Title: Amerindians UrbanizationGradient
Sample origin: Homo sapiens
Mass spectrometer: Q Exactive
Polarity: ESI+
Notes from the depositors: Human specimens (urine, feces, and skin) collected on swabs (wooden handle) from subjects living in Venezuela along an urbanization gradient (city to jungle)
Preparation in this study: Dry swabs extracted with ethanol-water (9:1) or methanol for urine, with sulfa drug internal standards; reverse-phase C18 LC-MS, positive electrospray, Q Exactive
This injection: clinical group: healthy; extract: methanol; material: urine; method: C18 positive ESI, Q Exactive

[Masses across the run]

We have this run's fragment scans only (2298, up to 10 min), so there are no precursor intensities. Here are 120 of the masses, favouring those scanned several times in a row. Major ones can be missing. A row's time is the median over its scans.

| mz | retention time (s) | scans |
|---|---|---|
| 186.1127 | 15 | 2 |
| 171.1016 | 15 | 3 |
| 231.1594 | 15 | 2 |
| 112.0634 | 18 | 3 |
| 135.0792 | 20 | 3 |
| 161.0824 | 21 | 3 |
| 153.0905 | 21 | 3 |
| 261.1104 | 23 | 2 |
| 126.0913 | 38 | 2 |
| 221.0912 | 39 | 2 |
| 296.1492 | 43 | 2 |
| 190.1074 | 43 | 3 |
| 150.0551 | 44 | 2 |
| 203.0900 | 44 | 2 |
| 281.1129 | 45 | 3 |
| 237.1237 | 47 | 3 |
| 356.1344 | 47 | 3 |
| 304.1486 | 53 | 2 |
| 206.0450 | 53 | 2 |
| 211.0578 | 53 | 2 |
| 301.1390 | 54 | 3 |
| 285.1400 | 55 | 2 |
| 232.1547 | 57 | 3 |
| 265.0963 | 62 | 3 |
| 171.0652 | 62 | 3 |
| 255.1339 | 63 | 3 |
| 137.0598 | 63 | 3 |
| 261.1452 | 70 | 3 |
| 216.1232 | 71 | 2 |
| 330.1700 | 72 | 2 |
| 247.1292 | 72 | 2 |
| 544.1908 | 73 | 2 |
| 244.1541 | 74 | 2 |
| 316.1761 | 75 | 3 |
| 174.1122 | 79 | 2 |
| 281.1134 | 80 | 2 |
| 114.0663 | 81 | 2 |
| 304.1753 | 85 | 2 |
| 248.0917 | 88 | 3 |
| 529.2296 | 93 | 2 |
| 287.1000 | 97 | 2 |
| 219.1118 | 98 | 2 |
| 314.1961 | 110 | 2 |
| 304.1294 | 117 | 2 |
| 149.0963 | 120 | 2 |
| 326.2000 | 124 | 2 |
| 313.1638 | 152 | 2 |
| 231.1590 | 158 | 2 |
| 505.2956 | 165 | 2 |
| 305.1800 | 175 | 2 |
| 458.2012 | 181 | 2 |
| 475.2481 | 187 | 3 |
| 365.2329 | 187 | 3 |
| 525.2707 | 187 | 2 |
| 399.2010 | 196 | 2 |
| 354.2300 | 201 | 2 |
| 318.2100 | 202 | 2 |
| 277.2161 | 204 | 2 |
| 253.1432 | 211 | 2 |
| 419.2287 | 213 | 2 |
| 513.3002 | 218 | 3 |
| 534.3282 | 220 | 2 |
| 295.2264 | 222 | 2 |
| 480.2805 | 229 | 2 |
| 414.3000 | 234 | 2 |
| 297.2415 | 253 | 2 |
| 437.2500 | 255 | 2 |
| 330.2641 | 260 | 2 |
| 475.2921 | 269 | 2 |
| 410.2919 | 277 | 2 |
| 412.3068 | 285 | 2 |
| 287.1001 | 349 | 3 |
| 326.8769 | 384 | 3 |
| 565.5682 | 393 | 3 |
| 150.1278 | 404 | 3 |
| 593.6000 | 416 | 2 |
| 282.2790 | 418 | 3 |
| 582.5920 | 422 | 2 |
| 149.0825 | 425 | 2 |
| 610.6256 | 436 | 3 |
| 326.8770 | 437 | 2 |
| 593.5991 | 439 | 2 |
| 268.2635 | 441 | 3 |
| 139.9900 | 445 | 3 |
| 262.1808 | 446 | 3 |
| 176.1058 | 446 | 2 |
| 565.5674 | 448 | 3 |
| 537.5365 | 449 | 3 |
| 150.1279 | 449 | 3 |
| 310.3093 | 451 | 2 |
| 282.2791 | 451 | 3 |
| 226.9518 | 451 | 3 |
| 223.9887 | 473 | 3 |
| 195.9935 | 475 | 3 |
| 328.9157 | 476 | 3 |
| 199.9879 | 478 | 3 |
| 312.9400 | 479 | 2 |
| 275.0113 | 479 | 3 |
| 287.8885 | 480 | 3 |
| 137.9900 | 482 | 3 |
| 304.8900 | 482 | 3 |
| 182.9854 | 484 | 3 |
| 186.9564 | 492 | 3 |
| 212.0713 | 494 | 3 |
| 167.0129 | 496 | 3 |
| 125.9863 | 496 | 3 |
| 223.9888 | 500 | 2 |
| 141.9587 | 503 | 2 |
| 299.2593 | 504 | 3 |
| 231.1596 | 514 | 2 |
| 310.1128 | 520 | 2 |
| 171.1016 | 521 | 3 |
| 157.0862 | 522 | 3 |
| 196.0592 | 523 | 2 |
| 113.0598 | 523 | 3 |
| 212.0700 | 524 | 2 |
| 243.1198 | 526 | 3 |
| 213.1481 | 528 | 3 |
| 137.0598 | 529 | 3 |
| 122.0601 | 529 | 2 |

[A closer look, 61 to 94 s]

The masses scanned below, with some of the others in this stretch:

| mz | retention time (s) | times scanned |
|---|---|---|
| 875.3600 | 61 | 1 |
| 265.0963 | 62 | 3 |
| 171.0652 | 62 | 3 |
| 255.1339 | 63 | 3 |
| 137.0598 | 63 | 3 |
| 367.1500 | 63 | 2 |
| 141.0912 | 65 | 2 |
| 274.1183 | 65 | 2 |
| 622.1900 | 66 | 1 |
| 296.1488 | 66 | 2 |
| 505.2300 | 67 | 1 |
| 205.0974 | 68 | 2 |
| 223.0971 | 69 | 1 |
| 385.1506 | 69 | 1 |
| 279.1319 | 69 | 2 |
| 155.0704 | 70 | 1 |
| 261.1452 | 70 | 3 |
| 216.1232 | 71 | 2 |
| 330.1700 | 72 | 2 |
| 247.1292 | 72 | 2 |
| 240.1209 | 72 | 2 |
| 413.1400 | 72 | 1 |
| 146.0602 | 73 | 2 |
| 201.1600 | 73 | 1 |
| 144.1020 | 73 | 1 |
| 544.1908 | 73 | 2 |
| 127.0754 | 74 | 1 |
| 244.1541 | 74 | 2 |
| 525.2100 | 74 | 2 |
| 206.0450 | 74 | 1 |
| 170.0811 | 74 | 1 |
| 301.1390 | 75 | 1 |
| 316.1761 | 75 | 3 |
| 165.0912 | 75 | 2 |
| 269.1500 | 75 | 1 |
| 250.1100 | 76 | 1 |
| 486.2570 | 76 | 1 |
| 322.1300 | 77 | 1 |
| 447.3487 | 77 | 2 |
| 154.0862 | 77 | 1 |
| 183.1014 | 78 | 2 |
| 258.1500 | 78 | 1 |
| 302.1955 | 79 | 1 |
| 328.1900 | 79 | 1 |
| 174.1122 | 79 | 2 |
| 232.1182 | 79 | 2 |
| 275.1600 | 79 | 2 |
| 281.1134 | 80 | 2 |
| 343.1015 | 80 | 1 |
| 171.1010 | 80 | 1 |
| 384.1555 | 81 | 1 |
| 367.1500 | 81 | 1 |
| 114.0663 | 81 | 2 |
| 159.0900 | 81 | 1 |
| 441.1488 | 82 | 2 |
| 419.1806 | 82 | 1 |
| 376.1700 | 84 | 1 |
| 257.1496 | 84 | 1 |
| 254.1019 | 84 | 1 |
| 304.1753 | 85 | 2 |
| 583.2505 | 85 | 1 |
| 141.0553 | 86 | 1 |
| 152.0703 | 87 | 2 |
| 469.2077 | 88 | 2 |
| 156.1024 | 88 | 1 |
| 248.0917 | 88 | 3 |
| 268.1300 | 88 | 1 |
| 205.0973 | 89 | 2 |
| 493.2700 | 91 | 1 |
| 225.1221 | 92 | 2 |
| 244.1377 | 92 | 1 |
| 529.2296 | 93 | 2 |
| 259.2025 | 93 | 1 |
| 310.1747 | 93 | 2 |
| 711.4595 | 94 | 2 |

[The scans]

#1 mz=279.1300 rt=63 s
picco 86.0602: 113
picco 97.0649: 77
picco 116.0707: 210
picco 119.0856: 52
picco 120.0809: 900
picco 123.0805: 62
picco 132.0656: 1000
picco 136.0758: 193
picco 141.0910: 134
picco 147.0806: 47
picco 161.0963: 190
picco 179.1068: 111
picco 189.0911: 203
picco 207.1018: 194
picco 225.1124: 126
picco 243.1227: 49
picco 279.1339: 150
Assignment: Small ions: 132.0656 C5H10NO3+, 120.0809 C8H10N+, 119.0856 C9H11+, 116.0707 C5H10NO2+, 86.0602 C4H8NO+.

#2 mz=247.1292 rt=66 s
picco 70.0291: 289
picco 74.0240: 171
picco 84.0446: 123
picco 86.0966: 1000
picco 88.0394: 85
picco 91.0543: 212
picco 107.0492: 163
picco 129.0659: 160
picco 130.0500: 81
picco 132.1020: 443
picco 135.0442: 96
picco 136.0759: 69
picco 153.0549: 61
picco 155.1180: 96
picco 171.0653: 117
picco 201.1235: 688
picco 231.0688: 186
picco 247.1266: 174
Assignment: Ion C10H19N2O5+, likely [M+H]+ of C10H18N2O5; structure open. Estimated probability 0.94.
Candidates for C10H18N2O5 [M+H]+, with the chance of each:
- beta-Aspartylleucine, CC(C)CC(NC(=O)CC(N)C(=O)O)C(=O)O: 0.43
- Asp-Ile, CCC(C)C(NC(=O)C(N)CC(=O)O)C(=O)O: 0.03
- something else: 0.54
Peak formulas, by exact mass:
- 247.1266 = C10H19N2O5+ precursor
- 201.1235 = C9H17N2O3+ (loss of CH2O2)
- 171.0653 = C8H11O4+ (loss of C2H8N2O)
- 155.1180 = C8H15N2O+ (loss of C2H4O4)
- 153.0549 = C8H9O3+
- 136.0759 = C8H10NO+
- 135.0442 = C8H7O2+
- 132.1020 = C6H14NO2+
- 130.0500 = C5H8NO3+
- 129.0659 = C5H9N2O2+
- 107.0492 = C7H7O+
- 91.0543 = C7H7+
- 88.0394 = C3H6NO2+
- 86.0966 = C5H12N+
- 84.0446 = C4H6NO+
- 74.0240 = C2H4NO2+
- 70.0291 = C3H4NO+

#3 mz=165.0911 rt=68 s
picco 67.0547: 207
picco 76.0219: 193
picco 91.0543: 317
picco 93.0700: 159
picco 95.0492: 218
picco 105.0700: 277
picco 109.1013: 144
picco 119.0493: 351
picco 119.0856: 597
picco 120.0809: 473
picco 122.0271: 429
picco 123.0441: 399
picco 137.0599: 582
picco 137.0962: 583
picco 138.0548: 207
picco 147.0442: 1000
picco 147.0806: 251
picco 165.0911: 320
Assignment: Precursor loses CO to 137.0962, C2H4 to 137.0599, C3H6 to 123.0441, CH2O2 to 119.0856. Small ions: 120.0809 C8H10N+, 119.0856 C9H11+, 109.1013 C8H13+, 105.0700 C8H9+, 93.0700 C7H9+, 91.0543 C7H7+, 67.0547 C5H7+.

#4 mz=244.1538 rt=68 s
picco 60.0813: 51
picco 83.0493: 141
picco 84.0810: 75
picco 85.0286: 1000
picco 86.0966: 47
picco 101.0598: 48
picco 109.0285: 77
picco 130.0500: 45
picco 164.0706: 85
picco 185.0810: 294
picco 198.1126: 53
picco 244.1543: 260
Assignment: [M+H]+ of CAR 5:1, C12H21NO4 (rule-based lipid annotation). The chain is known only by its carbons and double bonds.
Peak formulas, by exact mass:
- 244.1543 = C12H22NO4+ precursor
- 198.1126 = C10H16NO3+ (loss of C2H6O)
- 185.0810 = C9H13O4+ (loss of C3H9N)
- 164.0706 = C9H10NO2+
- 130.0500 = C5H8NO3+
- 109.0285 = C6H5O2+
- 101.0598 = C5H9O2+
- 86.0966 = C5H12N+
- 85.0286 = C4H5O2+
- 84.0810 = C5H10N+
- 83.0493 = C5H7O+
- 60.0813 = C3H10N+

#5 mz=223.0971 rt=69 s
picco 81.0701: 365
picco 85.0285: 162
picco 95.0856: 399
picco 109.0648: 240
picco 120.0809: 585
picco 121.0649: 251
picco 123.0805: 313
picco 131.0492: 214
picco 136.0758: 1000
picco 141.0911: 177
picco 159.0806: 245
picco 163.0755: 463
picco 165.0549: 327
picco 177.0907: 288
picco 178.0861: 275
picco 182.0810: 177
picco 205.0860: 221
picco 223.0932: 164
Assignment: Precursor loses H2O to 205.0860, CH2O2 to 177.0907, C2H4O2 to 163.0755, CH2O2 + H2O to 159.0806. Small ions: 120.0809 C8H10N+, 95.0856 C7H11+, 85.0285 C4H5O2+, 81.0701 C6H9+.

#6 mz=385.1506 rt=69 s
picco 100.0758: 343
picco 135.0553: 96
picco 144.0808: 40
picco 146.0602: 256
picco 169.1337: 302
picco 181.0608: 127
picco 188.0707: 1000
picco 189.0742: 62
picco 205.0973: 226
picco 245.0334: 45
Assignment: Tentative formulas, best first: C19H21N4O5+ 0.49.

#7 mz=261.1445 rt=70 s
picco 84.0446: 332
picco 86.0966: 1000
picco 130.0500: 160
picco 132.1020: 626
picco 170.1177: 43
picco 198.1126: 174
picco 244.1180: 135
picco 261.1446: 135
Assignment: gamma-Glutamylleucine, C11H20N2O5, [M+H]+, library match (level 2). SMILES O=C(O)C(CC(C)C)N=C(O)CCC(N)C(=O)O Isomers are not excluded. Compound class: Carboxylic acids and derivatives.
Peak formulas, by exact mass:
- 261.1446 = C11H21N2O5+ precursor
- 244.1180 = C11H18NO5+ (loss of NH3)
- 198.1126 = C10H16NO3+ (loss of CH5NO2)
- 170.1177 = C9H16NO2+ (loss of C2H5NO3)
- 132.1020 = C6H14NO2+
- 130.0500 = C5H8NO3+
- 86.0966 = C5H12N+
- 84.0446 = C4H6NO+

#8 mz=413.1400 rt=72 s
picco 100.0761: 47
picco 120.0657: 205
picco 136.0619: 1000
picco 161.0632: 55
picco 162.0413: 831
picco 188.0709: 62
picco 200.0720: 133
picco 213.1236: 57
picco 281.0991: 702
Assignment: [M+H]+ of C15H20N6O8. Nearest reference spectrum N6-Threonylcarbamoyladenosine, CC(O)C(NC(=O)Nc1ncnc2c1ncn2C1OC(CO)C(O)C1O)C(=O)O; the fit is partial, so an isomer is as likely. Belongs to Purine nucleosides.
Peak formulas, by exact mass:
- 281.0991 = C10H13N6O4+
- 162.0413 = C6H4N5O+
- 136.0619 = C5H6N5+
- 120.0657 = C4H10NO3+

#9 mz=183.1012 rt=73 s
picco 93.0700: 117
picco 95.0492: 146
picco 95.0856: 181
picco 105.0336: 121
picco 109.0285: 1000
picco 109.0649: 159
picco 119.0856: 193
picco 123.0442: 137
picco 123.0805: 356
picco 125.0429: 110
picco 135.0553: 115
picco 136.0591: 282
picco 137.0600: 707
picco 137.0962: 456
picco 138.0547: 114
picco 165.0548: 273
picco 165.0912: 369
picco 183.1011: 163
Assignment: Ion formula C10H15O3+; adduct and structure open. Estimated probability 0.99.
Peak formulas, by exact mass:
- 183.1011 = C10H15O3+ precursor
- 165.0912 = C10H13O2+ (loss of H2O)
- 137.0962 = C9H13O+ (loss of CH2O2)
- 137.0600 = C8H9O2+ (loss of C2H6O)
- 123.0805 = C8H11O+ (loss of C2H4O2)
- 123.0442 = C7H7O2+ (loss of C3H8O)
- 119.0856 = C9H11+ (loss of CH2O2 + H2O)
- 109.0649 = C7H9O+ (loss of C3H6O2)
- 109.0285 = C6H5O2+ (loss of C4H10O)
- 105.0336 = C7H5O+
- 95.0856 = C7H11+ (loss of C3H4O3)
- 95.0492 = C6H7O+ (loss of C4H8O2)
- 93.0700 = C7H9+ (loss of C3H6O3)

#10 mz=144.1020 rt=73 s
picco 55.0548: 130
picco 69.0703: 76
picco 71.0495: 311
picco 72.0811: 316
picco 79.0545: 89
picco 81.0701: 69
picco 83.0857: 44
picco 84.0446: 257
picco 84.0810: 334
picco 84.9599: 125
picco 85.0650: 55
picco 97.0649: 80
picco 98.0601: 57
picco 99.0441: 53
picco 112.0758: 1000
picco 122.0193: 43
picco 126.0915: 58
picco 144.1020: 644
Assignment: Tentative composition C7H14NO2+. Estimated probability 0.81.
Peak formulas, by exact mass:
- 144.1020 = C7H14NO2+ precursor
- 126.0915 = C7H12NO+ (loss of H2O)
- 112.0758 = C6H10NO+ (loss of CH4O)
- 99.0441 = C5H7O2+ (loss of C2H7N)
- 98.0601 = C5H8NO+ (loss of C2H6O)
- 97.0649 = C6H9O+ (loss of CH5NO)
- 85.0650 = C5H9O+ (loss of C2H5NO)
- 84.0810 = C5H10N+ (loss of C2H4O2)
- 84.0446 = C4H6NO+ (loss of C3H8O)
- 83.0857 = C6H11+ (loss of CH3NO2)
- 81.0701 = C6H9+ (loss of CH5NO2)
- 79.0545 = C6H7+
- 72.0811 = C4H10N+ (loss of C3H4O2)
- 71.0495 = C4H7O+ (loss of C3H7NO)
- 69.0703 = C5H9+ (loss of C2H5NO2)
- 55.0548 = C4H7+ (loss of C3H7NO2)

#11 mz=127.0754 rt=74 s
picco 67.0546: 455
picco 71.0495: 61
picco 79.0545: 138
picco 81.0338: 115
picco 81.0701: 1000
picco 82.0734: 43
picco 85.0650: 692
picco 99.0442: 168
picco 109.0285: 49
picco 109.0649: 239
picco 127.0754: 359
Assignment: Ion formula C7H11O2+; adduct and structure open. Estimated probability 1.00.
Peak formulas, by exact mass:
- 127.0754 = C7H11O2+ precursor
- 109.0649 = C7H9O+ (loss of H2O)
- 99.0442 = C5H7O2+ (loss of C2H4)
- 85.0650 = C5H9O+ (loss of C2H2O)
- 81.0701 = C6H9+ (loss of CH2O2)
- 81.0338 = C5H5O+ (loss of C2H6O)
- 79.0545 = C6H7+ (loss of CH4O2)
- 71.0495 = C4H7O+ (loss of C3H4O)
- 67.0546 = C5H7+ (loss of C2H4O2)

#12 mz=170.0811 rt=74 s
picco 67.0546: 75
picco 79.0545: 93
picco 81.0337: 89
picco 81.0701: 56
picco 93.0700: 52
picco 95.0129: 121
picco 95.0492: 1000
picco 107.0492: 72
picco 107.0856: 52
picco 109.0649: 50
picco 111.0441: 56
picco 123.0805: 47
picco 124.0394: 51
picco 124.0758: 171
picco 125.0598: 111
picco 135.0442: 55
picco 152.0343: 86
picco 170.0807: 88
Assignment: Ion C8H12NO3+, likely [M+H]+ of C8H11NO3; structure open. Estimated probability 0.82.
Candidates for C8H11NO3 [M+H]+, with the chance of each:
- 2-[[(2E,4E)-hexa-2,4-dienoyl]amino]acetic acid, CC=CC=CC(=O)NCC(=O)O (in silico): 0.15
- something else: 0.85
Peak formulas, by exact mass:
- 170.0807 = C8H12NO3+ precursor
- 135.0442 = C8H7O2+ (loss of H2O + NH3)
- 125.0598 = C7H9O2+ (loss of CH3NO)
- 124.0758 = C7H10NO+ (loss of CH2O2)
- 124.0394 = C6H6NO2+ (loss of C2H6O)
- 111.0441 = C6H7O2+ (loss of C2H5NO)
- 109.0649 = C7H9O+ (loss of CH3NO2)
- 107.0492 = C7H7O+ (loss of CH5NO2)
- 95.0492 = C6H7O+ (loss of C2H5NO2)
- 95.0129 = C5H3O2+ (loss of C3H9NO)
- 93.0700 = C7H9+ (loss of CH3NO3)
- 81.0701 = C6H9+ (loss of C2H3NO3)
- 81.0337 = C5H5O+ (loss of C3H7NO2)
- 79.0545 = C6H7+ (loss of C2H5NO3)
- 67.0546 = C5H7+

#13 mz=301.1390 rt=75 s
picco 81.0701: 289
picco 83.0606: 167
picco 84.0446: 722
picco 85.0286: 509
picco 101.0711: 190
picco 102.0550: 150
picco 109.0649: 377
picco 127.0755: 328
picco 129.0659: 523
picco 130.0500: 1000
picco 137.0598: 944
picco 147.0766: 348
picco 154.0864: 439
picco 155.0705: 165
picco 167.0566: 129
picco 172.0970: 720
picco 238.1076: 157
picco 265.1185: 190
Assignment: Ion C13H21N2O6+, likely [M+H]+ of C13H20N2O6; structure open. Estimated probability 0.94. Likely class: Carboxylic acids and derivatives.
Peak formulas, by exact mass:
- 265.1185 = C13H17N2O4+ (loss of 2 H2O)
- 238.1076 = C12H16NO4+ (loss of CH5NO2)
- 172.0970 = C8H14NO3+
- 155.0705 = C8H11O3+
- 154.0864 = C8H12NO2+
- 147.0766 = C5H11N2O3+
- 137.0598 = C8H9O2+
- 130.0500 = C5H8NO3+
- 129.0659 = C5H9N2O2+
- 127.0755 = C7H11O2+
- 109.0649 = C7H9O+
- 102.0550 = C4H8NO2+
- 101.0711 = C4H9N2O+
- 85.0286 = C4H5O2+
- 84.0446 = C4H6NO+
- 83.0606 = C4H7N2+
- 81.0701 = C6H9+

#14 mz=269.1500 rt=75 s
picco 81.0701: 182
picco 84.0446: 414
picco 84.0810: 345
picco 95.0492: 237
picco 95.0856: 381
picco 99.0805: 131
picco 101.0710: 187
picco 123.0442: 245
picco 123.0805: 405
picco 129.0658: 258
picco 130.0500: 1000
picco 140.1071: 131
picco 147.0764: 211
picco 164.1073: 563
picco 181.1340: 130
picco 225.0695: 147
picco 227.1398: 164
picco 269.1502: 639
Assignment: Ion C13H21N2O4+, likely [M+H]+ of C13H20N2O4; structure open. Estimated probability 0.86. Likely class: Carboxylic acids and derivatives.
Peak formulas, by exact mass:
- 269.1502 = C13H21N2O4+ precursor
- 227.1398 = C11H19N2O3+ (loss of C2H2O)
- 181.1340 = C10H17N2O+ (loss of C3H4O3)
- 164.1073 = C10H14NO+
- 147.0764 = C5H11N2O3+
- 140.1071 = C8H14NO+
- 130.0500 = C5H8NO3+
- 129.0658 = C5H9N2O2+
- 123.0805 = C8H11O+
- 123.0442 = C7H7O2+
- 101.0710 = C4H9N2O+
- 99.0805 = C6H11O+
- 95.0856 = C7H11+
- 95.0492 = C6H7O+
- 84.0810 = C5H10N+
- 84.0446 = C4H6NO+
- 81.0701 = C6H9+

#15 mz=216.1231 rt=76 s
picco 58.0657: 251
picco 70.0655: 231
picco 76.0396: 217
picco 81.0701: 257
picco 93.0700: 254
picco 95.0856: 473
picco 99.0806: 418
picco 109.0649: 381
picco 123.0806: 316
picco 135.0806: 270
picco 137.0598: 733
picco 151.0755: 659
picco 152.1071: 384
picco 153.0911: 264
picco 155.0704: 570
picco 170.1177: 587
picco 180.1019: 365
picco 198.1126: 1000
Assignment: Ion formula C10H18NO4+; adduct and structure open. Estimated probability 0.99.
Peak formulas, by exact mass:
- 198.1126 = C10H16NO3+ (loss of H2O)
- 180.1019 = C10H14NO2+ (loss of 2 H2O)
- 170.1177 = C9H16NO2+ (loss of CH2O2)
- 155.0704 = C8H11O3+ (loss of C2H7NO)
- 153.0911 = C9H13O2+ (loss of CH5NO2)
- 152.1071 = C9H14NO+ (loss of CH2O2 + H2O)
- 151.0755 = C9H11O2+
- 137.0598 = C8H9O2+
- 135.0806 = C9H11O+
- 123.0806 = C8H11O+ (loss of C2H7NO3)
- 109.0649 = C7H9O+
- 99.0806 = C6H11O+
- 95.0856 = C7H11+
- 93.0700 = C7H9+
- 81.0701 = C6H9+
- 76.0396 = C2H6NO2+
- 70.0655 = C4H8N+
- 58.0657 = C3H8N+

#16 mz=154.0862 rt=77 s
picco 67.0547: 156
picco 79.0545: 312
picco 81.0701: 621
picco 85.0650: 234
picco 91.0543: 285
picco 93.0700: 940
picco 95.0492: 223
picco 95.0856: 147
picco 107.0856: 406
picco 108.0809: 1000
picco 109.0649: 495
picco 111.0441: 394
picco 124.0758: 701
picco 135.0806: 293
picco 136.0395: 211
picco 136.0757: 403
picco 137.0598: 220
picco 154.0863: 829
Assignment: Tentative composition C8H12NO2+. Estimated probability 0.89.
Peak formulas, by exact mass:
- 154.0863 = C8H12NO2+ precursor
- 137.0598 = C8H9O2+ (loss of NH3)
- 136.0757 = C8H10NO+ (loss of H2O)
- 124.0758 = C7H10NO+ (loss of CH2O)
- 111.0441 = C6H7O2+ (loss of C2H5N)
- 109.0649 = C7H9O+ (loss of CH3NO)
- 108.0809 = C7H10N+ (loss of CH2O2)
- 95.0856 = C7H11+ (loss of CHNO2)
- 95.0492 = C6H7O+ (loss of C2H5NO)
- 93.0700 = C7H9+ (loss of CH3NO2)
- 91.0543 = C7H7+ (loss of CH5NO2)
- 85.0650 = C5H9O+ (loss of C3H3NO)
- 81.0701 = C6H9+ (loss of C2H3NO2)
- 79.0545 = C6H7+ (loss of C2H5NO2)
- 67.0547 = C5H7+ (loss of C3H5NO2)

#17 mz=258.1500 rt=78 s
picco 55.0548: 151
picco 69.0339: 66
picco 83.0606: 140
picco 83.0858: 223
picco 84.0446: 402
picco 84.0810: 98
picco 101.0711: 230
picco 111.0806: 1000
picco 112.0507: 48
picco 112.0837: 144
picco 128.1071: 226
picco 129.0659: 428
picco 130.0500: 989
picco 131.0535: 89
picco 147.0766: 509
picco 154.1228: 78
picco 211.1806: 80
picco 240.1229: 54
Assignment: Tentative composition C16H20NO2+. A better scan would help confirm this. Some main peaks are unassigned, so the spectrum may be mixed.

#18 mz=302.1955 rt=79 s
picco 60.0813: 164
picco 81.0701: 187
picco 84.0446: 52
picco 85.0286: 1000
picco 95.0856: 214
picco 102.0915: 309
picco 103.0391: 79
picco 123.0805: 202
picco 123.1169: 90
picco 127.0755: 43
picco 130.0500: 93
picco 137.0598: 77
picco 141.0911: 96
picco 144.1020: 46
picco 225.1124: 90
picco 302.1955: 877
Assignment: [M+H]+ of CAR 8:1;O, C15H27NO5 (rule-based lipid annotation).
Peak formulas, by exact mass:
- 302.1955 = C15H28NO5+ precursor
- 225.1124 = C12H17O4+
- 144.1020 = C7H14NO2+
- 141.0911 = C8H13O2+
- 137.0598 = C8H9O2+
- 130.0500 = C5H8NO3+
- 127.0755 = C7H11O2+
- 123.1169 = C9H15+
- 123.0805 = C8H11O+
- 103.0391 = C4H7O3+
- 102.0915 = C5H12NO+
- 95.0856 = C7H11+
- 85.0286 = C4H5O2+
- 84.0446 = C4H6NO+
- 81.0701 = C6H9+
- 60.0813 = C3H10N+

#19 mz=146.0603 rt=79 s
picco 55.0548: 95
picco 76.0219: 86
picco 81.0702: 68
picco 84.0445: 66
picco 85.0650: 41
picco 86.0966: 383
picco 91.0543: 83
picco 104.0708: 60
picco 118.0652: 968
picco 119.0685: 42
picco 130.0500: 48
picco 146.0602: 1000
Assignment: Ion formula C9H8NO+; adduct and structure open. A better scan would help confirm this. Estimated probability 0.98.
Peak formulas, by exact mass:
- 146.0602 = C9H8NO+ precursor
- 118.0652 = C8H8N+ (loss of CO)
- 91.0543 = C7H7+ (loss of C2HNO)

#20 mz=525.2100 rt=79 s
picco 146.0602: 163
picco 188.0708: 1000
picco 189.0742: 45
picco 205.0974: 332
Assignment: No confident match or formula.

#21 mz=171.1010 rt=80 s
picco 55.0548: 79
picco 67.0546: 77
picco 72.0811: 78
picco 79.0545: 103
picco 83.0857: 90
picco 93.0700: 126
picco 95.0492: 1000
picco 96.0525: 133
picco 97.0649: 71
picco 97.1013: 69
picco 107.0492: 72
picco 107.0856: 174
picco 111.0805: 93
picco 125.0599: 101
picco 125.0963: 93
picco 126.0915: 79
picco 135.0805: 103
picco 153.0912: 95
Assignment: Ion formula C9H15O3+; adduct and structure open. Estimated probability 1.00.
Candidates for C9H14O3 [M+H]+, with the chance of each:
- nonane-2,5,8-trione, CC(=O)CCC(=O)CCC(C)=O: 0.10
- something else: 0.90
Peak formulas, by exact mass:
- 153.0912 = C9H13O2+ (loss of H2O)
- 135.0805 = C9H11O+ (loss of 2 H2O)
- 125.0963 = C8H13O+ (loss of CH2O2)
- 125.0599 = C7H9O2+ (loss of C2H6O)
- 111.0805 = C7H11O+ (loss of C2H4O2)
- 107.0856 = C8H11+ (loss of CH2O2 + H2O)
- 107.0492 = C7H7O+
- 97.1013 = C7H13+ (loss of C2H2O3)
- 97.0649 = C6H9O+ (loss of C3H6O2)
- 95.0492 = C6H7O+ (loss of C3H8O2)
- 93.0700 = C7H9+ (loss of C2H6O3)
- 83.0857 = C6H11+ (loss of C3H4O3)
- 79.0545 = C6H7+ (loss of C3H8O3)
- 67.0546 = C5H7+
- 55.0548 = C4H7+

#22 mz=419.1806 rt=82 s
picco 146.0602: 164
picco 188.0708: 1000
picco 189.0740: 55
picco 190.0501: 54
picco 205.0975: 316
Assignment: No confident match or formula.

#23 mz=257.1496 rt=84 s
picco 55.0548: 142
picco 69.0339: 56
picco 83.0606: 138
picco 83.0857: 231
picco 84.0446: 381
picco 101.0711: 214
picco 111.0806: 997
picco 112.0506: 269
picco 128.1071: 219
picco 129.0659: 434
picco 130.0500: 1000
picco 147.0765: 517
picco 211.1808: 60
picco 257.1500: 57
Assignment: Ion formula C12H21N2O4+; adduct and structure open. Estimated probability 1.00. Likely class: Carboxylic acids and derivatives.
Peak formulas, by exact mass:
- 257.1500 = C12H21N2O4+ precursor
- 147.0765 = C5H11N2O3+
- 130.0500 = C5H8NO3+
- 129.0659 = C5H9N2O2+
- 128.1071 = C7H14NO+
- 111.0806 = C7H11O+
- 101.0711 = C4H9N2O+
- 84.0446 = C4H6NO+
- 83.0857 = C6H11+
- 83.0606 = C4H7N2+
- 69.0339 = C4H5O+
- 55.0548 = C4H7+

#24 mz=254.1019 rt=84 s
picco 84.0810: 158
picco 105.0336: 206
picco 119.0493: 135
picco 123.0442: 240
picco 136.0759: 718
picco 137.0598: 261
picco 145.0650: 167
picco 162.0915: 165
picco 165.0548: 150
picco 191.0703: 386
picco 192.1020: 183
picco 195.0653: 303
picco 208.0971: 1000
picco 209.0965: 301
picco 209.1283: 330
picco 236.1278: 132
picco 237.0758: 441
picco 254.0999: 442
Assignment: Ion formula C12H16NO5+; adduct and structure open. Estimated probability 1.00. Likely class: Carboxylic acids and derivatives.
Peak formulas, by exact mass:
- 254.0999 = C12H16NO5+ precursor
- 237.0758 = C12H13O5+ (loss of NH3)
- 208.0971 = C11H14NO3+ (loss of CH2O2)
- 195.0653 = C10H11O4+ (loss of C2H5NO)
- 192.1020 = C11H14NO2+ (loss of CH2O3)
- 191.0703 = C11H11O3+ (loss of CH5NO2)
- 165.0548 = C9H9O3+ (loss of C3H7NO2)
- 162.0915 = C10H12NO+ (loss of C2H4O4)
- 145.0650 = C10H9O+
- 137.0598 = C8H9O2+
- 136.0759 = C8H10NO+
- 123.0442 = C7H7O2+
- 119.0493 = C8H7O+
- 105.0336 = C7H5O+
- 84.0810 = C5H10N+

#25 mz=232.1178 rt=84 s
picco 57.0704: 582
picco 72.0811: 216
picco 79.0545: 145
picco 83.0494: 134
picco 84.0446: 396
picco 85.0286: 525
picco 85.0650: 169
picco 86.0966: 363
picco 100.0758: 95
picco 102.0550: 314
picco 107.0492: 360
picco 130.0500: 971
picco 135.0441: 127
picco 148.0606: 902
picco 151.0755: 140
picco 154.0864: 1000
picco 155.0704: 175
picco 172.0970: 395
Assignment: Ion C10H18NO5+, likely [M+H]+ of C10H17NO5; structure open. Estimated probability 0.97. Likely class: Carboxylic acids and derivatives.
Candidates for C10H17NO5 [M+H]+, with the chance of each:
- CC(C)CC(=O)NC(CCC(=O)O)C(=O)O: 0.10
- 2-(2-methylbutanoylamino)pentanedioic acid, CCC(C)C(=O)NC(CCC(=O)O)C(=O)O: 0.03
- something else: 0.87
Peak formulas, by exact mass:
- 172.0970 = C8H14NO3+ (loss of C2H4O2)
- 155.0704 = C8H11O3+ (loss of C2H7NO2)
- 154.0864 = C8H12NO2+ (loss of C2H6O3)
- 151.0755 = C9H11O2+
- 148.0606 = C5H10NO4+ (loss of C5H8O)
- 135.0441 = C8H7O2+
- 130.0500 = C5H8NO3+
- 107.0492 = C7H7O+
- 102.0550 = C4H8NO2+
- 100.0758 = C5H10NO+
- 86.0966 = C5H12N+
- 85.0650 = C5H9O+
- 85.0286 = C4H5O2+
- 84.0446 = C4H6NO+
- 83.0494 = C5H7O+
- 79.0545 = C6H7+
- 72.0811 = C4H10N+
- 57.0704 = C4H9+

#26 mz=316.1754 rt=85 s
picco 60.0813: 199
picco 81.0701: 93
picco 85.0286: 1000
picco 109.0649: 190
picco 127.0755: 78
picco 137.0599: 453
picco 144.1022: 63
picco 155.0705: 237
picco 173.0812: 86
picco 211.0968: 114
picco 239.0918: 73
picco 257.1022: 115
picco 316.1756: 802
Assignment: Lipid: CAR 8:2;O2 (C15H25NO6, [M+H]+).
Peak formulas, by exact mass:
- 316.1756 = C15H26NO6+ precursor
- 257.1022 = C12H17O6+ (loss of C3H9N)
- 239.0918 = C12H15O5+
- 211.0968 = C11H15O4+
- 173.0812 = C8H13O4+
- 155.0705 = C8H11O3+
- 144.1022 = C7H14NO2+
- 137.0599 = C8H9O2+
- 127.0755 = C7H11O2+
- 109.0649 = C7H9O+
- 85.0286 = C4H5O2+
- 81.0701 = C6H9+
- 60.0813 = C3H10N+

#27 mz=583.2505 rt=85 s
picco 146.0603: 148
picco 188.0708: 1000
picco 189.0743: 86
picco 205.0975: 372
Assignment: Tentative composition C28H35N6O8+. Another ion of the same compound would help confirm this. Estimated probability 0.55.
Peak formulas, by exact mass:
- 205.0975 = C11H13N2O2+
- 188.0708 = C11H10NO2+
- 146.0603 = C9H8NO+

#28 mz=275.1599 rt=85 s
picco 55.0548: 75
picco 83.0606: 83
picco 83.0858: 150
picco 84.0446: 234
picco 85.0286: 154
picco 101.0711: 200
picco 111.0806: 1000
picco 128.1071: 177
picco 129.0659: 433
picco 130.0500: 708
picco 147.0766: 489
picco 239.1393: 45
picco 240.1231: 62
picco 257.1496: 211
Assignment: Ion C12H23N2O5+, likely [M+H]+ of C12H22N2O5; structure open. Estimated probability 0.99. Likely class: Carboxylic acids and derivatives.
Peak formulas, by exact mass:
- 257.1496 = C12H21N2O4+ (loss of H2O)
- 240.1231 = C12H18NO4+ (loss of H2O + NH3)
- 239.1393 = C12H19N2O3+ (loss of 2 H2O)
- 147.0766 = C5H11N2O3+
- 130.0500 = C5H8NO3+
- 129.0659 = C5H9N2O2+
- 128.1071 = C7H14NO+
- 111.0806 = C7H11O+
- 101.0711 = C4H9N2O+
- 85.0286 = C4H5O2+
- 84.0446 = C4H6NO+
- 83.0858 = C6H11+
- 83.0606 = C4H7N2+
- 55.0548 = C4H7+

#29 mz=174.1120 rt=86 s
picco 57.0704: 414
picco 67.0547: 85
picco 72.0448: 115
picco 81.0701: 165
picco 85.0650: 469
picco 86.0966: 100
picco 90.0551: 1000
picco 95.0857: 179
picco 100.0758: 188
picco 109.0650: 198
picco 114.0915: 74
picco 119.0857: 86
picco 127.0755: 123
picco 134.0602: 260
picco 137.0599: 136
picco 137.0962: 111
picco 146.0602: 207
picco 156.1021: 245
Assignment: Ion C8H16NO3+, likely [M+H]+ of C8H15NO3; structure open. Estimated probability 0.98.
Peak formulas, by exact mass:
- 156.1021 = C8H14NO2+ (loss of H2O)
- 127.0755 = C7H11O2+ (loss of CH5NO)
- 114.0915 = C6H12NO+ (loss of C2H4O2)
- 109.0650 = C7H9O+
- 100.0758 = C5H10NO+ (loss of C3H6O2)
- 95.0857 = C7H11+ (loss of CH5NO3)
- 90.0551 = C3H8NO2+ (loss of C5H8O)
- 86.0966 = C5H12N+ (loss of C3H4O3)
- 85.0650 = C5H9O+ (loss of C3H7NO2)
- 81.0701 = C6H9+ (loss of C2H7NO3)
- 72.0448 = C3H6NO+
- 67.0547 = C5H7+
- 57.0704 = C4H9+

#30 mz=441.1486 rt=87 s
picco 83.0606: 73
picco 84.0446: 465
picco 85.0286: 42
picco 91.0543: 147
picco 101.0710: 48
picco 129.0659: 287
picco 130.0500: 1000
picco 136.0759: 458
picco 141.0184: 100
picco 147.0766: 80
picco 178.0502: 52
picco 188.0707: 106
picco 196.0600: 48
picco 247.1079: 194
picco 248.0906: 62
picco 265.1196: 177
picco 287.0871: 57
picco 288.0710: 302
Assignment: Ion C19H25N2O10+, likely [M+H]+ of C19H24N2O10; structure open. Estimated probability 0.98. Likely class: Carboxylic acids and derivatives.
Candidates for C19H24N2O10 [M+H]+, with the chance of each:
- NC(=O)CCC(NC(=O)Cc1ccccc1)C(=O)OC1OC(C(=O)O)C(O)C(O)C1O (in silico): 0.13
- something else: 0.87
Peak formulas, by exact mass:
- 288.0710 = C11H14NO8+
- 287.0871 = C11H15N2O7+
- 265.1196 = C13H17N2O4+
- 248.0906 = C13H14NO4+
- 247.1079 = C13H15N2O3+
- 196.0600 = C9H10NO4+
- 188.0707 = C11H10NO2+
- 178.0502 = C9H8NO3+
- 147.0766 = C5H11N2O3+
- 141.0184 = C6H5O4+
- 136.0759 = C8H10NO+
- 130.0500 = C5H8NO3+
- 129.0659 = C5H9N2O2+
- 101.0710 = C4H9N2O+
- 91.0543 = C7H7+
- 85.0286 = C4H5O2+
- 84.0446 = C4H6NO+
- 83.0606 = C4H7N2+

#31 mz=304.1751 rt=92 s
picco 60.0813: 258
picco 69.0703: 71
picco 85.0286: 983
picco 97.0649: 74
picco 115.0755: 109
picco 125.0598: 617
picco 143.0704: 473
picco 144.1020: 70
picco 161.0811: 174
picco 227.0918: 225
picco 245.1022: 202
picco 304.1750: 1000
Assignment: [M+H]+ of CAR 7:1;O2, C14H25NO6 (rule-based lipid annotation).
Peak formulas, by exact mass:
- 304.1750 = C14H26NO6+ precursor
- 245.1022 = C11H17O6+ (loss of C3H9N)
- 227.0918 = C11H15O5+
- 161.0811 = C7H13O4+
- 144.1020 = C7H14NO2+
- 143.0704 = C7H11O3+
- 125.0598 = C7H9O2+
- 115.0755 = C6H11O2+
- 97.0649 = C6H9O+
- 85.0286 = C4H5O2+
- 69.0703 = C5H9+
- 60.0813 = C3H10N+

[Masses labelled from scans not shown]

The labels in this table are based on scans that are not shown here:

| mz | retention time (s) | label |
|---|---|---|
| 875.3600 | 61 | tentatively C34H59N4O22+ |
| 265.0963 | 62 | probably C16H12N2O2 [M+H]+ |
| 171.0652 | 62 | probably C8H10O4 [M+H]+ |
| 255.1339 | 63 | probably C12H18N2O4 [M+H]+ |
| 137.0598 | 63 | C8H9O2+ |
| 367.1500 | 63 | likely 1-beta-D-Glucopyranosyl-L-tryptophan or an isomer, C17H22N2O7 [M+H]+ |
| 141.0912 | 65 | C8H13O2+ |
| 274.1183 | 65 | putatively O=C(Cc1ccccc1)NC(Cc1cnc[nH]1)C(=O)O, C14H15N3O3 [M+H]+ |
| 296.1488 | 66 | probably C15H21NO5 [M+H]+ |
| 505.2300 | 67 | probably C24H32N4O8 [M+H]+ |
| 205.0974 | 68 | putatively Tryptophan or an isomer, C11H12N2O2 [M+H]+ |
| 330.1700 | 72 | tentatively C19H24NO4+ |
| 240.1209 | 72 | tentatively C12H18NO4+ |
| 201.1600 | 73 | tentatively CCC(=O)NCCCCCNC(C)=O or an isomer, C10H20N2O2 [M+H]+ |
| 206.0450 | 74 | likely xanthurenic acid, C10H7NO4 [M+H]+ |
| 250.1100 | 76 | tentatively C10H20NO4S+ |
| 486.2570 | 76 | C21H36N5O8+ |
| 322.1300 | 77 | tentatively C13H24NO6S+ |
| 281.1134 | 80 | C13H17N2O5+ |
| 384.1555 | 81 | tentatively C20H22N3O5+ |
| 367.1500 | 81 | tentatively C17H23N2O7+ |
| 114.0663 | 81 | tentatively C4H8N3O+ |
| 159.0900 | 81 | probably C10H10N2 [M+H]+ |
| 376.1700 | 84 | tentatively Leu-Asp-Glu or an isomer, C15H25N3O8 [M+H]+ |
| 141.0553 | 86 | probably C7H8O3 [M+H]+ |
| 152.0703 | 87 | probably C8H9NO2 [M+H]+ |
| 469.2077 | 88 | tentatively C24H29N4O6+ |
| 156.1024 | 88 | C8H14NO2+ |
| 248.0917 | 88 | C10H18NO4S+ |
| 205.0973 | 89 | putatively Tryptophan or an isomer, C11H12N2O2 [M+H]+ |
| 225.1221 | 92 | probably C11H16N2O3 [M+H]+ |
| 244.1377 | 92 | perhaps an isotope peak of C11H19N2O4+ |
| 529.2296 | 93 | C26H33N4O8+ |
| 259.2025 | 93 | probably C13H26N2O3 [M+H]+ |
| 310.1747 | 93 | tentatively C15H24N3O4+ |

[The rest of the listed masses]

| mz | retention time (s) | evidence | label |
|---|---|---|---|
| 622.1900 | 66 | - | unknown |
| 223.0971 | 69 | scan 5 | unknown |
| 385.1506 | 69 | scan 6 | unknown |
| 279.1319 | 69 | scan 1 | unknown |
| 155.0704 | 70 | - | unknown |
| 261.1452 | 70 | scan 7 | putatively gamma-Glutamylleucine or an isomer, C11H20N2O5 [M+H]+ |
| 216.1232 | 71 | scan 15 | C10H18NO4+ |
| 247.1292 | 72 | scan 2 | probably C10H18N2O5 [M+H]+ |
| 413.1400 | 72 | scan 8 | tentatively N6-Threonylcarbamoyladenosine or an isomer, C15H20N6O8 [M+H]+ |
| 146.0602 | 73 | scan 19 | probably C9H8NO+ |
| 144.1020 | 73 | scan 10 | tentatively C7H14NO2+ |
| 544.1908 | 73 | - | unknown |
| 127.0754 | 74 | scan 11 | C7H11O2+ |
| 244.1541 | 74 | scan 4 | CAR 5:1, C12H21NO4 [M+H]+ |
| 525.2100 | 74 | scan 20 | unknown |
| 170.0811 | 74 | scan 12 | probably C8H11NO3 [M+H]+ |
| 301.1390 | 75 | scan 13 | probably C13H20N2O6 [M+H]+ |
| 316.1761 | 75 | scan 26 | CAR 8:2;O2, C15H25NO6 [M+H]+ |
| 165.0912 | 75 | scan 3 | unknown |
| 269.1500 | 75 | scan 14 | probably C13H20N2O4 [M+H]+ |
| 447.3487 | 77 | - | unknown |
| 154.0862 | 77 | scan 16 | tentatively C8H12NO2+ |
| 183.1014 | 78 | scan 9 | C10H15O3+ |
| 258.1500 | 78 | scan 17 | tentatively C16H20NO2+ (the spectrum may be mixed) |
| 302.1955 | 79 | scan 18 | CAR 8:1;O, C15H27NO5 [M+H]+ |
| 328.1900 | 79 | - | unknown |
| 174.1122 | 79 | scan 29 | probably C8H15NO3 [M+H]+ |
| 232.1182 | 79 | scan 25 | probably C10H17NO5 [M+H]+ |
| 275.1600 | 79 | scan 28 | probably C12H22N2O5 [M+H]+ |
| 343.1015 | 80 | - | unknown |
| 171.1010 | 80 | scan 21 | C9H15O3+ |
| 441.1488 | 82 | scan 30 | probably C19H24N2O10 [M+H]+ |
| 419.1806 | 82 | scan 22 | unknown |
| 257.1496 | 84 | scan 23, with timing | probably [M+H-H2O]+ of the molecule that gives 275.1600 (C12H22N2O5) |
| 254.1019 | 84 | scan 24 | C12H16NO5+ |
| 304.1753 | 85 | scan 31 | CAR 7:1;O2, C14H25NO6 [M+H]+ |
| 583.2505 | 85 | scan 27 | tentatively C28H35N6O8+ |
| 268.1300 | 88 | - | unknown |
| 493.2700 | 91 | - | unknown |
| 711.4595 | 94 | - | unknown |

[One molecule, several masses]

- At 79 s, 2 masses probably come from one molecule, C12H22N2O5: 275.1600 [M+H]+ and 257.1496 [M+H-H2O]+.